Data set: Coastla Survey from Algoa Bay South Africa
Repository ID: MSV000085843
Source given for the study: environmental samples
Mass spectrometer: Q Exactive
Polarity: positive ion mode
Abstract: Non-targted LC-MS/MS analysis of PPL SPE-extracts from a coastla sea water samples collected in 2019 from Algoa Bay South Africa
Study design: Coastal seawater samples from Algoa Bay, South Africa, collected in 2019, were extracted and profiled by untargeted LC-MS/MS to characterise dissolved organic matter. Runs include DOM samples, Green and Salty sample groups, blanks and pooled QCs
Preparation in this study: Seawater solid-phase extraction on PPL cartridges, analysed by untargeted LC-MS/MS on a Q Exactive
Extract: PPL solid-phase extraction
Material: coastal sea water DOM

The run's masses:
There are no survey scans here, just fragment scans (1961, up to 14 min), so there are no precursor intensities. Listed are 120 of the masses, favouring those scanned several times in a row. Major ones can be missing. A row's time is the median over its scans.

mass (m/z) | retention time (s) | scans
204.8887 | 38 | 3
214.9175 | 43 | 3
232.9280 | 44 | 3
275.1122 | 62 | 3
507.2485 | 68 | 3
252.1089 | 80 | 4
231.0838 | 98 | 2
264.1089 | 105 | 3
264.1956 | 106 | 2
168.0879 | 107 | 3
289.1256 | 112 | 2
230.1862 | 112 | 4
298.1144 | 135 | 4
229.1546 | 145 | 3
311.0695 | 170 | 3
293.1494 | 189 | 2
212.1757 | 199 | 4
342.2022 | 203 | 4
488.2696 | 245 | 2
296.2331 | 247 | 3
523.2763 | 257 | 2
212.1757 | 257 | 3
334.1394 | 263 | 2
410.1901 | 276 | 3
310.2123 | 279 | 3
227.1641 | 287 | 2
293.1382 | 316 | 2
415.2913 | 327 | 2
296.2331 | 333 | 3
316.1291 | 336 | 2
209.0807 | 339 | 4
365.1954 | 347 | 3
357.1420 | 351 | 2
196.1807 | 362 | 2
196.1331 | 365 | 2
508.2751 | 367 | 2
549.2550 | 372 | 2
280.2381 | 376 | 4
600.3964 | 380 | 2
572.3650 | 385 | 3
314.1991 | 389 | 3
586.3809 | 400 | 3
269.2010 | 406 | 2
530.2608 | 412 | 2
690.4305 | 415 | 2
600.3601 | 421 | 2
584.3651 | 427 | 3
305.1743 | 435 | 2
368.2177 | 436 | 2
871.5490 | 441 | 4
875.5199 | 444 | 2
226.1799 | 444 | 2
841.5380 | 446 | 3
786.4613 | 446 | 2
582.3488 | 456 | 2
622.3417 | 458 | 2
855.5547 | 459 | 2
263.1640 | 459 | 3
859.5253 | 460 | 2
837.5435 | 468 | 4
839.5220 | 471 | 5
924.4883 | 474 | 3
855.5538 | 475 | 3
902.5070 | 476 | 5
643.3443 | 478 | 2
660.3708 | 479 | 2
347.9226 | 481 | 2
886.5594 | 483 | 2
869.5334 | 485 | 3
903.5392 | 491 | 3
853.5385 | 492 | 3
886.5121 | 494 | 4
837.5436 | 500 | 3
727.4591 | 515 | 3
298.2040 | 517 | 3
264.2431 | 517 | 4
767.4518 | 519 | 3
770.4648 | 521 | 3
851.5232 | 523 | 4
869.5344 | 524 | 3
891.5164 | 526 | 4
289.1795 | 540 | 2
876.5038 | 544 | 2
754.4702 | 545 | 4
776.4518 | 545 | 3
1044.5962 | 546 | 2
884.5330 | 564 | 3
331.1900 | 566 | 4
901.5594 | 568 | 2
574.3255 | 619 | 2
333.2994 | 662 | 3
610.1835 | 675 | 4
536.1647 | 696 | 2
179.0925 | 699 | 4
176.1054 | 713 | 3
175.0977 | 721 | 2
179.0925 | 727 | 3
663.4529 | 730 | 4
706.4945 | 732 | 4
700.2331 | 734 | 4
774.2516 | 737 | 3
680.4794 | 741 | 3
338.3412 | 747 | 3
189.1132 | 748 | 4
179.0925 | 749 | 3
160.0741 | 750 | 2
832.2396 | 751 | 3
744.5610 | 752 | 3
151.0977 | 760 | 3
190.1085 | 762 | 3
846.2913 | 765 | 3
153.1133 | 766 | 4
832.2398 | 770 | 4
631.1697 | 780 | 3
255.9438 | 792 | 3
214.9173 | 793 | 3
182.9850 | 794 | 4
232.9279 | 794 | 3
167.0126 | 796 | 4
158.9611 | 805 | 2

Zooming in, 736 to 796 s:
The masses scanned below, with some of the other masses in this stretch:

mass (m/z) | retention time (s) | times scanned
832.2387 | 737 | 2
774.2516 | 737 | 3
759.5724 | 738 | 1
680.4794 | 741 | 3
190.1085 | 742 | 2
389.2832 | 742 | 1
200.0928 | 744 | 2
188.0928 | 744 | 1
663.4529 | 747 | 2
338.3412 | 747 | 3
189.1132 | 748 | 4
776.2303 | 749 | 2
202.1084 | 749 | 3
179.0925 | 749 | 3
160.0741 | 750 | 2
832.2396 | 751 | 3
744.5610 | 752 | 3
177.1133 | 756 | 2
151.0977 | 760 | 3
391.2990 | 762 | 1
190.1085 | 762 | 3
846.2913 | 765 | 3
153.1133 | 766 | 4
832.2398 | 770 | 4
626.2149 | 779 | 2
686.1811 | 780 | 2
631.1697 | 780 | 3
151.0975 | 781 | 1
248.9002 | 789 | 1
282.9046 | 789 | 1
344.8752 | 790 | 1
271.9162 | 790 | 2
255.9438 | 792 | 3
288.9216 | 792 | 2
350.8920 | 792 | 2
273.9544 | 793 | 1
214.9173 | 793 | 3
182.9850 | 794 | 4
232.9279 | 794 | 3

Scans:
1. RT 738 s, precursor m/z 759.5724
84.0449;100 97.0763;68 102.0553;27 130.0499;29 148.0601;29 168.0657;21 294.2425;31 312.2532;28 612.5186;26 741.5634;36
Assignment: Neutral losses: H2O to 741.5634. Low-mass fragments fit 168.0657 C8H10NO3+, 130.0499 C5H8NO3+, 102.0553 C4H8NO2+, 97.0763 C5H9N2+, 84.0449 C4H6NO+. Often a marker: 84.0449 (glutamate or glutamine fragment); isomers are possible.

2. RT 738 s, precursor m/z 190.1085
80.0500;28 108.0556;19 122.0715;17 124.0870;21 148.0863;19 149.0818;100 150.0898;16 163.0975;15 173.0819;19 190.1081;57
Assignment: Ion formula C9H12N5+; adduct and structure open.
Assigned peaks: 190.1081: precursor; 173.0819: C9H9N4+ loss of NH3; 163.0975: C8H11N4+ loss of HCN; 150.0898: C7H10N4+•; 149.0818: C7H9N4+ loss of C2H3N; 148.0863: C8H10N3+ loss of CH2N2; 124.0870: C6H10N3+ loss of C3H2N2; 122.0715: C6H8N3+ loss of C3H4N2; 108.0556: C5H6N3+ loss of C4H6N2; 80.0500: C5H6N+

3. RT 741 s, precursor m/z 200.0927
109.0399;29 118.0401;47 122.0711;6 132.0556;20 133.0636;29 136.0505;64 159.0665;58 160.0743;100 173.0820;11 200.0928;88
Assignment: Ion formula C10H10N5+; adduct and structure open.
Assigned peaks: 200.0928: precursor; 173.0820: C9H9N4+ loss of HCN; 160.0743: C8H8N4+•; 159.0665: C8H7N4+ loss of C2H3N; 133.0636: C7H7N3+•; 132.0556: C7H6N3+ loss of C3H4N2; 122.0711: C6H8N3+ loss of C4H2N2; 118.0401: C6H4N3+ loss of C4H6N2

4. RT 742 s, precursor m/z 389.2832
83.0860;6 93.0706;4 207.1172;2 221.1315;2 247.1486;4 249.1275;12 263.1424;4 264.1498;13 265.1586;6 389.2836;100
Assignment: Likely formula C28H36O ([M+H]+, ion C28H37O+).
Ranked candidates: CC(C)C(C)C=CC(C)C1CC=C2C3=C(C=CC21C)C1(C)CCC(=O)C=C1C=C3 as [M+H]+ (in silico): 0.14; Colletosterol A, CC(C)C(C)C=CC(C)C1CC(=O)C2=C3C=CC4=CC(O)CCC4(C)C3(O)CCC21C as [M+H-2H2O]+: 0.03; not listed: 0.83
Assigned peaks: 389.2836: precursor; 265.1586: C19H21O+; 249.1275: C18H17O+; 247.1486: C19H19+; 207.1172: C16H15+; 93.0706: C7H9+; 83.0860: C6H11+

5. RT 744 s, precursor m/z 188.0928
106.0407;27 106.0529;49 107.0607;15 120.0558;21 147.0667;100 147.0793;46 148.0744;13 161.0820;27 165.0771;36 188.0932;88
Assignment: Ion formula C9H10N5+; adduct and structure open.
Assigned peaks: 188.0932: precursor; 161.0820: C8H9N4+ loss of HCN; 148.0744: C7H8N4+•; 147.0793: C8H9N3+•; 147.0667: C7H7N4+ loss of C2H3N; 120.0558: C6H6N3+ loss of C3H4N2; 107.0607: C6H7N2+ loss of C3H3N3; 106.0529: C6H6N2+•; 106.0407: C5H4N3+ loss of C4H6N2

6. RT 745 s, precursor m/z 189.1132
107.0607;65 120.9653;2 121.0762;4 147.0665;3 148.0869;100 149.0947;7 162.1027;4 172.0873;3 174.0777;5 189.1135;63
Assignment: Ion formula C10H13N4+; adduct and structure open.
Assigned peaks: 189.1135: precursor; 148.0869: C8H10N3+ loss of C2H3N; 107.0607: C6H7N2+ loss of C4H6N2

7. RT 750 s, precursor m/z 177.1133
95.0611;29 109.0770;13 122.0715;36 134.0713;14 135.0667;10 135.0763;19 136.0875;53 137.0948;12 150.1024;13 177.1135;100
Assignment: Ion formula C9H13N4+; adduct and structure open.
Assigned peaks: 177.1135: precursor; 150.1024: C8H12N3+ loss of HCN; 137.0948: C7H11N3+•; 136.0875: C7H10N3+ loss of C2H3N; 135.0667: C6H7N4+ loss of C3H6; 134.0713: C7H8N3+ loss of C2H5N; 122.0715: C6H8N3+ loss of C3H5N; 109.0770: C6H9N2+ loss of C3H4N2; 95.0611: C5H7N2+ loss of C4H6N2

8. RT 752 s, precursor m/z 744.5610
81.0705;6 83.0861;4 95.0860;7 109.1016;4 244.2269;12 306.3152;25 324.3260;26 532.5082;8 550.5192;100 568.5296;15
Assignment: Likely formula C41H77NO10 ([M+H]+, ion C41H78NO10+). Class: Sphingolipids.
Ranked candidates for C41H77NO10 [M+H]+: CCCCCCCCCCCCC(O)C(=O)NC(COC1OC(C(=O)O)C(O)C(O)C1O)C(O)CCCCCCCCCC1CC1CCCCCC: 0.50; not listed: 0.50
Assigned peaks: 568.5296: C35H70NO4+; 550.5192: C35H68NO3+; 532.5082: C35H66NO2+; 324.3260: C21H42NO+; 306.3152: C21H40N+; 244.2269: C14H30NO2+; 109.1016: C8H13+; 95.0860: C7H11+; 83.0861: C6H11+; 81.0705: C6H9+

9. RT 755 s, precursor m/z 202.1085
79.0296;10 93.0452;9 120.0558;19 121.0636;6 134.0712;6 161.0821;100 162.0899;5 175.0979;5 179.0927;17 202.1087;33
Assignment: Ion formula C10H12N5+; adduct and structure open.
Assigned peaks: 202.1087: precursor; 175.0979: C9H11N4+ loss of HCN; 161.0821: C8H9N4+ loss of C2H3N; 134.0712: C7H8N3+ loss of C3H4N2; 120.0558: C6H6N3+ loss of C4H6N2; 93.0452: C5H5N2+; 79.0296: C4H3N2+

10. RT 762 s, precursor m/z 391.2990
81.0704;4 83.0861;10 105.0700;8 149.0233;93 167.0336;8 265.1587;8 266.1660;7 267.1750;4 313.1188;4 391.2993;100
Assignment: Low-mass fragments fit 105.0700 C8H9+, 83.0861 C6H11+.

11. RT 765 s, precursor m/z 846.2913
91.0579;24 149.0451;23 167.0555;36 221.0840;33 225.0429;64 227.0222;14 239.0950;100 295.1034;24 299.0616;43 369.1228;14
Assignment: Reads as siloxane background ion.

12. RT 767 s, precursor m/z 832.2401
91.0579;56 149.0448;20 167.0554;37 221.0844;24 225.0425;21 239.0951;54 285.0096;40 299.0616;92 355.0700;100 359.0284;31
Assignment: Reads as siloxane background ion.

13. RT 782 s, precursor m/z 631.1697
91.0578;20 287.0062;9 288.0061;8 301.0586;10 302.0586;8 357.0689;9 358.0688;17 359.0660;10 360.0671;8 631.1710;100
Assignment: Unknown.

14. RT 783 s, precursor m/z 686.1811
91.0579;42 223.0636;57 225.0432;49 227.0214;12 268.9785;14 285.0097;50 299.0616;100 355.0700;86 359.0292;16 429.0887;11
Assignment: Reads as siloxane background ion.

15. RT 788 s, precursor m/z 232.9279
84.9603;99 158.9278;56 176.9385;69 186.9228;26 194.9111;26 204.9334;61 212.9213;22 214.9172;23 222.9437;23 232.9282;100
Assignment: Reads as inorganic or metal-containing ion.

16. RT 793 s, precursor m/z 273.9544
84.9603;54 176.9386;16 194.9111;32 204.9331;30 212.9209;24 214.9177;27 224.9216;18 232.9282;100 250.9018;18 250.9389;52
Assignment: Reads as inorganic or metal-containing ion.

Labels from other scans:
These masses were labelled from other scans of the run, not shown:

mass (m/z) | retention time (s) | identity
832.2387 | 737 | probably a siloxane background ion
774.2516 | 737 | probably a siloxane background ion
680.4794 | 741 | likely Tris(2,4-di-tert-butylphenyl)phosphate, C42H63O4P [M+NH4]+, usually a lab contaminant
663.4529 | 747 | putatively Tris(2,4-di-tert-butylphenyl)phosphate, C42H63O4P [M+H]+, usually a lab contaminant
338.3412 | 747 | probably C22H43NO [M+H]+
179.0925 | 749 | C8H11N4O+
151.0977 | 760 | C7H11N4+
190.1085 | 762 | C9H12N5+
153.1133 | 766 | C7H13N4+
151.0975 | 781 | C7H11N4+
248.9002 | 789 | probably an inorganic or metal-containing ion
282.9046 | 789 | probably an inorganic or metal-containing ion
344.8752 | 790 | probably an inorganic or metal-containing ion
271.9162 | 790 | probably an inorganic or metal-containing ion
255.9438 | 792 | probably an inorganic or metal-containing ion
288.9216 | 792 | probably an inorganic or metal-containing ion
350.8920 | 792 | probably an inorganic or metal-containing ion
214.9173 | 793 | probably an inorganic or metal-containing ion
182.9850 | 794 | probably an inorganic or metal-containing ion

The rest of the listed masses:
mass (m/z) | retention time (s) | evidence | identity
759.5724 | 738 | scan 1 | not assigned
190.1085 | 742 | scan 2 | C9H12N5+
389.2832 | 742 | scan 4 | probably C28H36O [M+H]+
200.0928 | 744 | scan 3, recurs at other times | C10H10N5+ (perhaps background, or a peak's tail)
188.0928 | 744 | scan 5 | C9H10N5+
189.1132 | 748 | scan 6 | C10H13N4+
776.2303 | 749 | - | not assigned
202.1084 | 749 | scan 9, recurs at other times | C10H12N5+ (perhaps background, or a peak's tail)
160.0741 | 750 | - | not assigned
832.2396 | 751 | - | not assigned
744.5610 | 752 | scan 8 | probably C41H77NO10 [M+H]+
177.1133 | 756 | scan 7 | C9H13N4+
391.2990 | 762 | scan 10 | not assigned
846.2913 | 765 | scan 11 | probably a siloxane background ion
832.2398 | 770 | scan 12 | probably a siloxane background ion
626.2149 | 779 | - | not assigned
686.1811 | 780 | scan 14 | probably a siloxane background ion
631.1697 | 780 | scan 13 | not assigned
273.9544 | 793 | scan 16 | probably an inorganic or metal-containing ion
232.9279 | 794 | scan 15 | probably an inorganic or metal-containing ion